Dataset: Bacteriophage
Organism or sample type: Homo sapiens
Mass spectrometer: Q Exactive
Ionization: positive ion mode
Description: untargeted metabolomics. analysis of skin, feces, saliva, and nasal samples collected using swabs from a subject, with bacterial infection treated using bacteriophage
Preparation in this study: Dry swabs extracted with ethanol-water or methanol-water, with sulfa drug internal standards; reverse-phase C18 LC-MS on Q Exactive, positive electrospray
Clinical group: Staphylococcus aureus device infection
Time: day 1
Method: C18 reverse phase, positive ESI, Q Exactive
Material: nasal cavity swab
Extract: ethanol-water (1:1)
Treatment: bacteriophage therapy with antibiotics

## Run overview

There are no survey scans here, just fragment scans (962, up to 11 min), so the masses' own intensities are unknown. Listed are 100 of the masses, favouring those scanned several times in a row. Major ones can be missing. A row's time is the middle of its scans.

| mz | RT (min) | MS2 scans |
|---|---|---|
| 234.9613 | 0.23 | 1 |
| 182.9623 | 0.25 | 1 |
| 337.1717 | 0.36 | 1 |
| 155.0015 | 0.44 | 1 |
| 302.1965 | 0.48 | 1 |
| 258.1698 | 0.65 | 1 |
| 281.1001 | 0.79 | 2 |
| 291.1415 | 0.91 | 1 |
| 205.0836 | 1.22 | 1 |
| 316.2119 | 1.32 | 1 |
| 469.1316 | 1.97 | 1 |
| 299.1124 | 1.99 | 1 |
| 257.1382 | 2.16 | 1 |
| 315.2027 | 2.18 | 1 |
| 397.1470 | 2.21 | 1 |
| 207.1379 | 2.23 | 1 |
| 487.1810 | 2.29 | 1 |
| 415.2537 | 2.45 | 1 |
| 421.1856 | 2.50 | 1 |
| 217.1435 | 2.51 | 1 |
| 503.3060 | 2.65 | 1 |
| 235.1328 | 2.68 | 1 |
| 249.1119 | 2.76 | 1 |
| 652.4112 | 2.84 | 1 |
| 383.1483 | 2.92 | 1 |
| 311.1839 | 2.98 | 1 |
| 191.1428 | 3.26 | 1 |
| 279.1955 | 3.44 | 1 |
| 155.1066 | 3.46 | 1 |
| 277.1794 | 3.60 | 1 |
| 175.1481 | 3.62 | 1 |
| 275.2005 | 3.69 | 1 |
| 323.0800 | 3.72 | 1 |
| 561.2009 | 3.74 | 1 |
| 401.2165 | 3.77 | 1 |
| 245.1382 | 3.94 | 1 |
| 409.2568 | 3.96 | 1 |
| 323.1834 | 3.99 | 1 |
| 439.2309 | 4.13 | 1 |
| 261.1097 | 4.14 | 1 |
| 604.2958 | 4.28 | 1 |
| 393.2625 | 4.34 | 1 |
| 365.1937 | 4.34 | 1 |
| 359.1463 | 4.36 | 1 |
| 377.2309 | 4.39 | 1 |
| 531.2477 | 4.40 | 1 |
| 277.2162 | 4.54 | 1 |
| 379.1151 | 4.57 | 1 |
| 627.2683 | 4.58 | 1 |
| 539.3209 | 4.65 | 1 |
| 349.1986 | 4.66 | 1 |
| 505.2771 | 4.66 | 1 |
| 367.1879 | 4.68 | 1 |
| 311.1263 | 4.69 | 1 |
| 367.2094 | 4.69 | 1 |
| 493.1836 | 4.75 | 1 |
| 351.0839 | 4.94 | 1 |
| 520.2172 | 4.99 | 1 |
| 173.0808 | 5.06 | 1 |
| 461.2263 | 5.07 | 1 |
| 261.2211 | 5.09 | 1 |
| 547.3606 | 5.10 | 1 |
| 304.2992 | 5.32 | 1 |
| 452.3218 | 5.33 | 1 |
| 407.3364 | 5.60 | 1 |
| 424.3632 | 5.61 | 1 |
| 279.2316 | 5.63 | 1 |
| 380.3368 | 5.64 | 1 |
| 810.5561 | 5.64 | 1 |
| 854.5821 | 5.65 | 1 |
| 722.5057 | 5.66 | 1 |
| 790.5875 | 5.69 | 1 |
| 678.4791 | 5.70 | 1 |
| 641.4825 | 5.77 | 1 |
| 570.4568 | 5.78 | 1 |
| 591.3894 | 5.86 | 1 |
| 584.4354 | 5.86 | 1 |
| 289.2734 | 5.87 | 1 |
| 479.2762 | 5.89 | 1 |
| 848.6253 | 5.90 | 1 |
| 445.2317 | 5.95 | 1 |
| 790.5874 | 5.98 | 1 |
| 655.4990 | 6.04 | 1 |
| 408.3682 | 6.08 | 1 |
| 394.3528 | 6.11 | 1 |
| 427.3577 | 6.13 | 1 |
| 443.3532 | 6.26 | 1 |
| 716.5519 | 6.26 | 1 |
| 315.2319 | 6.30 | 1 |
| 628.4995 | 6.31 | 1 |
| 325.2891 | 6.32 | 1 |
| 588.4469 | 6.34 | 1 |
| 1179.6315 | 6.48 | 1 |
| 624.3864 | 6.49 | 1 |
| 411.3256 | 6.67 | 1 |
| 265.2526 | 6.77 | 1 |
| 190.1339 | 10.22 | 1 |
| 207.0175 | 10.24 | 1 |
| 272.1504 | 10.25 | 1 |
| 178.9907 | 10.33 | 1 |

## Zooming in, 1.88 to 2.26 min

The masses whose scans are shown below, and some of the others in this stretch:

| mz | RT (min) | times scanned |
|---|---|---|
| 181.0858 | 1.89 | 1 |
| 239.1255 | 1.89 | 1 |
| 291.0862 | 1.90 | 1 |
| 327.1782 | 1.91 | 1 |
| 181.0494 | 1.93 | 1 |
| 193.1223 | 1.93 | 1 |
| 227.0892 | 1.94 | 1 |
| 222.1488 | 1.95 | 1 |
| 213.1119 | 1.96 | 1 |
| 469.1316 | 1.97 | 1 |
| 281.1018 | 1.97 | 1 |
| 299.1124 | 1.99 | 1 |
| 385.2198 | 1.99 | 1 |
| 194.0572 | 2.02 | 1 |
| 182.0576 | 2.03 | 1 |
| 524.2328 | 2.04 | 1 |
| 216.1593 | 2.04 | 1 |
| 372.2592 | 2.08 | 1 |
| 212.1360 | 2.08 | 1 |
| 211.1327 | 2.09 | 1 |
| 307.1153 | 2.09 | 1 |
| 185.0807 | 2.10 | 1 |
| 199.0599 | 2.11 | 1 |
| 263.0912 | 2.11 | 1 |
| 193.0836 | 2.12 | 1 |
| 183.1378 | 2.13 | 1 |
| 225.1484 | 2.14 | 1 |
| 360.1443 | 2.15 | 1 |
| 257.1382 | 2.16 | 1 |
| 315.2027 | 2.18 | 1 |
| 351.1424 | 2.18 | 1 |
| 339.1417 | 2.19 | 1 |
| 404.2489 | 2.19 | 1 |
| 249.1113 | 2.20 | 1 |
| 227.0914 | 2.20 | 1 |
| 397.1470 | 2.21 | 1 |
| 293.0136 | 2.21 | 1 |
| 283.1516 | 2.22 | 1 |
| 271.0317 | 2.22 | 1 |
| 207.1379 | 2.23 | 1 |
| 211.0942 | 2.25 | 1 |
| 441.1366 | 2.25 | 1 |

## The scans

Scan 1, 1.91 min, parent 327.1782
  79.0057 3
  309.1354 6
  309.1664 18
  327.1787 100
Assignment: Best ion formula, uncertain: C15H28NaO6+. A better scan would help confirm this.
Annotated peaks:
309.1664 C15H26NaO5+ (H2O lost)
327.1787 C15H28NaO6+ (precursor)

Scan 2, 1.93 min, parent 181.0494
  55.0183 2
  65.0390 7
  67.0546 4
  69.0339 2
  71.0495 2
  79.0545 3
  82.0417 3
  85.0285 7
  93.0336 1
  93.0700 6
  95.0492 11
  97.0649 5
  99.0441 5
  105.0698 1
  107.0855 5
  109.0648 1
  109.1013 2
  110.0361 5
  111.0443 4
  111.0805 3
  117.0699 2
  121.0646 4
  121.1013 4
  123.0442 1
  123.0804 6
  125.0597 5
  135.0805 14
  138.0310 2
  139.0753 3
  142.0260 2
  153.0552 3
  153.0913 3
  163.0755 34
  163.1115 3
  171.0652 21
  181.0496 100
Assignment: The ion is C9H9O4+.

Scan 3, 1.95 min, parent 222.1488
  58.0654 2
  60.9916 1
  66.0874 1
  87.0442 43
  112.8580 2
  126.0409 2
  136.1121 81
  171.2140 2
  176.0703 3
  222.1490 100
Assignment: The ion is C13H20NO2+.
Annotated peaks:
87.0442 C4H7O2+
136.1121 C9H14N+ (C4H6O2 lost)
222.1490 C13H20NO2+ (precursor)

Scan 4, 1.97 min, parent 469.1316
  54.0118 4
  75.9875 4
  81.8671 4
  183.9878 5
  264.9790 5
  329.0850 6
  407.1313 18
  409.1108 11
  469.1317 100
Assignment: Best ion formula, uncertain: C19H26NaO12+.
Annotated peaks:
329.0850 C12H18NaO9+
407.1313 C18H24NaO9+ (CH2O3 lost)
409.1108 C17H22NaO10+ (C2H4O2 lost)
469.1317 C19H26NaO12+ (precursor)
Chance of each structure for C19H26O12 [M+Na]+:
COc1cc(OC2OC(COC(=O)CC(C)(O)CC(=O)O)C(O)C(O)C2O)ccc1O (0.20)
not listed (0.80)

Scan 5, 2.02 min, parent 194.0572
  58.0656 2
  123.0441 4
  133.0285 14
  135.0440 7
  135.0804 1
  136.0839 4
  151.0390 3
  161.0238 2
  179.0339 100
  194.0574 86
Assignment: Probably not a sample metabolite as such: calcium adduct ion, CaC4H14N2O4+.

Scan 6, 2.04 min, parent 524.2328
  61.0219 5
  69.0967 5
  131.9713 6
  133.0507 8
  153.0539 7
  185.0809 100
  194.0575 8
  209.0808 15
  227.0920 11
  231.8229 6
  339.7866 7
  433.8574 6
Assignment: Likely formula C22H34O13 ([M+NH4]+, ion C22H38NO13+).
Annotated peaks:
153.0539 C8H9O3+
185.0809 C9H13O4+
209.0808 C11H13O4+
227.0920 C11H15O5+

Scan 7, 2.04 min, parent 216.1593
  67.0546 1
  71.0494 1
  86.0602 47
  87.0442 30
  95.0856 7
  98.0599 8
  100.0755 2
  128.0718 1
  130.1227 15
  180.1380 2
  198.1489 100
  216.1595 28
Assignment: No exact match. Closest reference: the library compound, CCCCCC(O)C=CCNCCCC(=O)O ([M+H]+ 244.1907), shifted by -28.0313 (-C2H4). (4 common, 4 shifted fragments) That gives C11H21NO3 ([M+H]+). The scaffold is a hypothesis.
Annotated peaks:
67.0546 C5H7+
71.0494 C4H7O+
86.0602 C4H8NO+
87.0442 C4H7O2+
95.0856 C7H11+
98.0599 C5H8NO+
180.1380 C11H18NO+ (2 H2O lost)
198.1489 C11H20NO2+ (H2O lost)
216.1595 C11H22NO3+ (precursor)

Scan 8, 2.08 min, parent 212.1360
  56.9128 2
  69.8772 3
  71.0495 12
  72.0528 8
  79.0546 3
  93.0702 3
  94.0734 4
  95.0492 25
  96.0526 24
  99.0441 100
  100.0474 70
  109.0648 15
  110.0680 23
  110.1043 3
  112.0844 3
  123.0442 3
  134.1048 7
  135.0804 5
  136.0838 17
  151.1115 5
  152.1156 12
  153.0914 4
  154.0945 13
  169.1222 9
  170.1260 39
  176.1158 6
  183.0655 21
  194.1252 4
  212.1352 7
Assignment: The ion is C12H19O3+. The selected precursor is its M+1 isotope peak.

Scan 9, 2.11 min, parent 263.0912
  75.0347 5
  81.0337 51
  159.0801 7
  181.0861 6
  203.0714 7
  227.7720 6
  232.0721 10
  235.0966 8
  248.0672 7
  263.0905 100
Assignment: The ion is C14H15O5+.
Annotated peaks:
81.0337 C5H5O+
159.0801 C11H11O+
181.0861 C10H13O3+ (C4H2O2 lost)
232.0721 C13H12O4+•
235.0966 C13H15O4+ (CO lost)
248.0672 C13H12O5+•
263.0905 C14H15O5+ (precursor)
Chance of each structure for C14H14O5 [M+H]+:
5-[(3,4,5-trimethoxyphenyl)methylidene]furan-2-one, COc1cc(C=C2C=CC(=O)O2)cc(OC)c1OC (0.07)
5-(2,4,6-trimethoxyphenyl)furan-2-carbaldehyde, COc1cc(OC)c(-c2ccc(C=O)o2)c(OC)c1 (0.07)
not listed (0.86)

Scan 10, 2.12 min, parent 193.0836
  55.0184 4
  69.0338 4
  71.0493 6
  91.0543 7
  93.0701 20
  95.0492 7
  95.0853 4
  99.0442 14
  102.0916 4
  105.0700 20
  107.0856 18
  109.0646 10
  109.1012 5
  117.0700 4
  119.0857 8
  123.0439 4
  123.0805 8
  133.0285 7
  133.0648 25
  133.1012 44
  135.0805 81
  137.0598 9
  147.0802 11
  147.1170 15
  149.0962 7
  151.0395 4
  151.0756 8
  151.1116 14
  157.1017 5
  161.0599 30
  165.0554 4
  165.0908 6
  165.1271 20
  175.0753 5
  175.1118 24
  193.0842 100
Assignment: Likely formula C9H14O3 ([M+Na]+, ion C9H14NaO3+).
Annotated peaks:
55.0184 C3H3O+
69.0338 C4H5O+
71.0493 C4H7O+
91.0543 C7H7+
93.0701 C7H9+
95.0492 C6H7O+ (C3H7NaO2 lost)
95.0853 C7H11+ (C2H3NaO3 lost)
99.0442 C5H7O2+ (C4H7NaO lost)
105.0700 C8H9+
107.0856 C8H11+ (CH3NaO3 lost)
109.0646 C7H9O+ (C2H5NaO2 lost)
109.1012 C8H13+ (CHNaO3 lost)
117.0700 C9H9+
119.0857 C9H11+
123.0439 C7H7O2+
123.0805 C8H11O+ (CH3NaO2 lost)
133.0648 C9H9O+
135.0805 C9H11O+
137.0598 C8H9O2+
151.0756 C9H11O2+
193.0842 C9H14NaO3+ (precursor)

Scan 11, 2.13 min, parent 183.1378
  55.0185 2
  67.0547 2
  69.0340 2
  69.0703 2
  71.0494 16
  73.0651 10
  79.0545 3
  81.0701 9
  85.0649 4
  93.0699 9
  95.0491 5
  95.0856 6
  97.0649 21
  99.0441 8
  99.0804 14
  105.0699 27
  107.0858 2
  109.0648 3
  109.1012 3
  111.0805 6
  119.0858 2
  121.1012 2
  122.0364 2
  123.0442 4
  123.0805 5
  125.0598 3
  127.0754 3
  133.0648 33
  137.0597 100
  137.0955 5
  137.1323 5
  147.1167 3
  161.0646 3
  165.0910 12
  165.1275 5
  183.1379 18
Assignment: Likely formula C11H18O2 ([M+H]+, ion C11H19O2+). Much of the strong signal is not assigned to this ion.

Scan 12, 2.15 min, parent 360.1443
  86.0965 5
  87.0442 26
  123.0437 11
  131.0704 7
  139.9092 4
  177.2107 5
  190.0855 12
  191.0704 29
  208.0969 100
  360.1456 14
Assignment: Likely formula C19H21NO6 ([M+H]+, ion C19H22NO6+).
Annotated peaks:
86.0965 C5H12N+
87.0442 C4H7O2+
123.0437 C7H7O2+
131.0704 C6H11O3+
190.0855 C11H12NO2+
191.0704 C11H11O3+
208.0969 C11H14NO3+
360.1456 C19H22NO6+ (precursor)
Chance of each structure for C19H21NO6 [M+H]+:
Oc1ccc(C2Oc3cc(O)c(C4CCCN4)c(O)c3CC2O)cc1O (in silico) (0.11)
Oc1ccc(C2Oc3c(c(O)cc(O)c3C3CCCN3)CC2O)cc1O (in silico) (0.05)
not listed (0.84)

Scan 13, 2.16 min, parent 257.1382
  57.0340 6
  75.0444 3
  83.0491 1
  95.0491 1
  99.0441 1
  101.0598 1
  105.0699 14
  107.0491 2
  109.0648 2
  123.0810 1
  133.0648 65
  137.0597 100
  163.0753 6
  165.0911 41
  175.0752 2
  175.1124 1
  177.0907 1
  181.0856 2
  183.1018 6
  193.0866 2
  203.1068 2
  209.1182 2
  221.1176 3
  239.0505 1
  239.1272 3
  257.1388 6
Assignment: The ion is C13H21O5+. Likely class: Phenol ethers.
Annotated peaks:
57.0340 C3H5O+
105.0699 C8H9+
133.0648 C9H9O+
137.0597 C8H9O2+
163.0753 C10H11O2+
165.0911 C10H13O2+ (C3H8O3 lost)
183.1018 C10H15O3+ (C3H6O2 lost)
257.1388 C13H21O5+ (precursor)

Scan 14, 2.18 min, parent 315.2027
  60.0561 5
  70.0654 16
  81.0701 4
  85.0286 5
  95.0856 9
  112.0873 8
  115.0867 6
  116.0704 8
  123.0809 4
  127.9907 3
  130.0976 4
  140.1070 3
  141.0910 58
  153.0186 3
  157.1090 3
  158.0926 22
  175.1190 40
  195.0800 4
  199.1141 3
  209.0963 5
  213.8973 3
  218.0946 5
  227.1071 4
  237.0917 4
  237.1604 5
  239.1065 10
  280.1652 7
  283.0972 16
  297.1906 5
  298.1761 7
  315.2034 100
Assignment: Likely formula C14H26N4O4 ([M+H]+, ion C14H27N4O4+). Likely class: Carboxylic acids and derivatives.
Annotated peaks:
70.0654 C4H8N+
81.0701 C6H9+
85.0286 C4H5O2+
95.0856 C7H11+
112.0873 C5H10N3+
115.0867 C5H11N2O+
116.0704 C5H10NO2+
123.0809 C8H11O+
130.0976 C5H12N3O+
140.1070 C8H14NO+
141.0910 C8H13O2+
153.0186 C7H5O4+
157.1090 C6H13N4O+
158.0926 C6H12N3O2+
175.1190 C6H15N4O2+
237.1604 C13H21N2O2+ (CH6N2O2 lost)
280.1652 C14H22N3O3+ (H2O + NH3 lost)
298.1761 C14H24N3O4+ (NH3 lost)
315.2034 C14H27N4O4+ (precursor)
Chance of each structure for C14H26N4O4 [M+H]+:
CCCCC(=O)CCC(=O)NC(CCCNC(=N)N)C(=O)O (in silico) (0.17)
not listed (0.83)

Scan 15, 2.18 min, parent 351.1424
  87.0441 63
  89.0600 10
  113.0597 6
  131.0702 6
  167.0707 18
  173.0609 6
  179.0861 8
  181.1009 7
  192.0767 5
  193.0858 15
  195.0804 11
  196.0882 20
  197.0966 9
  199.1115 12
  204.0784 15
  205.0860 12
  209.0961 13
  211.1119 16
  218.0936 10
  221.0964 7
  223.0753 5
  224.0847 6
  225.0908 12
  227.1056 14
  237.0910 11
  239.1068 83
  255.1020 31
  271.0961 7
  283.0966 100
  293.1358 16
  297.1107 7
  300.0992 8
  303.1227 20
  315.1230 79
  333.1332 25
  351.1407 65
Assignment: Losses from the precursor: H2O to 333.1332. By mass alone: 167.0707 C9H11O3+, 131.0702 C6H11O3+, 113.0597 C6H9O2+, 89.0600 C4H9O2+, 87.0441 C4H7O2+.

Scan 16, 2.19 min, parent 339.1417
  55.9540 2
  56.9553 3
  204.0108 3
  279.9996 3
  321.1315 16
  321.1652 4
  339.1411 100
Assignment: Best ion formula, uncertain: C15H24NaO7+. A better scan would help confirm this.
Annotated peaks:
321.1315 C15H22NaO6+ (H2O lost)
339.1411 C15H24NaO7+ (precursor)

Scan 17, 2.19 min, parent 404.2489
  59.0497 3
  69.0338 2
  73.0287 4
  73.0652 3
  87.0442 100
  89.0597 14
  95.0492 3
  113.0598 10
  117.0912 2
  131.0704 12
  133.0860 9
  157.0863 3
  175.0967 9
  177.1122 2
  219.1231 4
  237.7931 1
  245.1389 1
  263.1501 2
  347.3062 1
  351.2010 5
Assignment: By mass alone: 133.0860 C6H13O3+, 131.0704 C6H11O3+, 113.0598 C6H9O2+, 89.0597 C4H9O2+, 87.0442 C4H7O2+.

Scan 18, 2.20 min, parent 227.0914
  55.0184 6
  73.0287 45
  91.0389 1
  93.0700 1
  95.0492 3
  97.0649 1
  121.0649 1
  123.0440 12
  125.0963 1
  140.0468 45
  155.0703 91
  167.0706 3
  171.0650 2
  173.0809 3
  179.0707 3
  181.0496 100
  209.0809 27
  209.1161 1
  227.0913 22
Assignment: [M+H]+ of C11H14O5, probably COc1cc(C(=O)CCO)cc(OC)c1O. Likely class: Organooxygen compounds.
Annotated peaks:
55.0184 C3H3O+
73.0287 C3H5O2+
123.0440 C7H7O2+
140.0468 C7H8O3+•
155.0703 C8H11O3+ from *c1cc(OC)c(O)c(OC)c1
181.0496 C9H9O4+ (C2H6O lost)
209.0809 C11H13O4+ (H2O lost)
227.0913 C11H15O5+ (precursor)
Chance of each structure for C11H14O5 [M+H]+:
COc1cc(C(=O)CCO)cc(OC)c1O (0.73)
not listed (0.27)

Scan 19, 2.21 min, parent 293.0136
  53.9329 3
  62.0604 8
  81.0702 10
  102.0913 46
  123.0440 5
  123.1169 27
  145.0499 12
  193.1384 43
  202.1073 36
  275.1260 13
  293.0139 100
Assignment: The ion is C9H10N4NaO2S2+. Another ion of the same compound would help confirm this.

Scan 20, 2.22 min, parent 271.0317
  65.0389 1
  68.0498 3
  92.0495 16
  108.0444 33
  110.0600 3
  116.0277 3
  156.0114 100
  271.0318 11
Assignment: C9H10N4O2S2, seen as [M+H]+. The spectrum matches sulfamethizole, Cc1nnc(NS(=O)(=O)c2ccc(N)cc2)s1 (MSI level 2). Compound class: Benzene and substituted derivatives.
Annotated peaks:
92.0495 C6H6N+ from *c1ccc(N)cc1
108.0444 C6H6NO+
110.0600 C6H8NO+
116.0277 C3H6N3S+
156.0114 C6H6NO2S+ from *S(=O)(=O)c1ccc(N)cc1
271.0318 C9H11N4O2S2+ (precursor)

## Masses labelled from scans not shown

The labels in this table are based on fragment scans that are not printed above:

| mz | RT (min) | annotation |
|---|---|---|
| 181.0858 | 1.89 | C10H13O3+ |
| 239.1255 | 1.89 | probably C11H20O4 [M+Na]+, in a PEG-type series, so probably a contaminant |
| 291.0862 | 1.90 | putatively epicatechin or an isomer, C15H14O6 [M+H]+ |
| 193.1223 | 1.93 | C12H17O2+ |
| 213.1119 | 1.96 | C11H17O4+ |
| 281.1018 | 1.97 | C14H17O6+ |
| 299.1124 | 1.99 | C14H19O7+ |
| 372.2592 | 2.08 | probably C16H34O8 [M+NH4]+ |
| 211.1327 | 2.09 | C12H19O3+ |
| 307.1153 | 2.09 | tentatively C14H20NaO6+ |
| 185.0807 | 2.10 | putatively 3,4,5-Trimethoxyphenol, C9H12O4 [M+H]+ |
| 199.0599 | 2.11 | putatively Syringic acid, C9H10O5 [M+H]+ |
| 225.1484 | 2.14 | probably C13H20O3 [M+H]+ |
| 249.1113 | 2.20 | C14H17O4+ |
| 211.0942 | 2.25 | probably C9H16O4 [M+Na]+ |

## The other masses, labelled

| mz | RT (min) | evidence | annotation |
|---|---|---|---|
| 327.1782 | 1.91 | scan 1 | tentatively C15H28NaO6+, in a PEG-type series, so probably a contaminant |
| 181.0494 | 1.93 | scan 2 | probably C9H9O4+ |
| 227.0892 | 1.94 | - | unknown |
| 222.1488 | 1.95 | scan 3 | C13H20NO2+ |
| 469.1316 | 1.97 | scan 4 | tentatively C19H26NaO12+ |
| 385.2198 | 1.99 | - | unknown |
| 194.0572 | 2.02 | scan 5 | probably a calcium adduct ion |
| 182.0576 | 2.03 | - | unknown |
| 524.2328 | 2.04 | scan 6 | probably C22H34O13 [M+NH4]+ |
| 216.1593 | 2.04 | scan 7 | probably C11H21NO3 [M+H]+ |
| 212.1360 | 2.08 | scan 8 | perhaps an isotope peak of C12H19O3+ |
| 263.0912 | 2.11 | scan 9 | C14H15O5+ |
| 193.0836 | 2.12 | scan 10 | probably C9H14O3 [M+Na]+ |
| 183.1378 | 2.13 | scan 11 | probably C11H18O2 [M+H]+ (the spectrum may be mixed) |
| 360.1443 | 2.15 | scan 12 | probably C19H21NO6 [M+H]+ |
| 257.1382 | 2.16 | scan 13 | C13H21O5+ |
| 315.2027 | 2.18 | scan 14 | probably C14H26N4O4 [M+H]+ |
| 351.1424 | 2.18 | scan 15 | unknown |
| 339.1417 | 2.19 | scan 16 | tentatively C15H24NaO7+ |
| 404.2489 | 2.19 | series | probably an ethoxylated polymer, in a series 44.026 Da apart in neutral mass |
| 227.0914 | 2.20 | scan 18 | likely COc1cc(C(=O)CCO)cc(OC)c1O, C11H14O5 [M+H]+ |
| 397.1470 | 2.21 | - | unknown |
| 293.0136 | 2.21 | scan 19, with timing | probably [M+Na]+ of the molecule that gives 271.0317 (putatively sulfamethizole), often an added standard |
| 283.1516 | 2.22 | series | probably an ethoxylated polymer, in a series 44.026 Da apart in neutral mass |
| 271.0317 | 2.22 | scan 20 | putatively sulfamethizole, C9H10N4O2S2 [M+H]+, often an added standard |
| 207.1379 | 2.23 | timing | probably [M+H-H2O]+ of the molecule that gives 225.1484 (C13H20O3) |
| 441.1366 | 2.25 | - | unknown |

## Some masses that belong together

- At 2.14 min, 2 masses probably come from one molecule, C13H20O3: 225.1484 [M+H]+ and 207.1379 [M+H-H2O]+.
- At 2.22 min, 2 masses probably come from one molecule, putatively sulfamethizole (C9H10N4O2S2), often an added standard: 271.0317 [M+H]+ and 293.0136 [M+Na]+.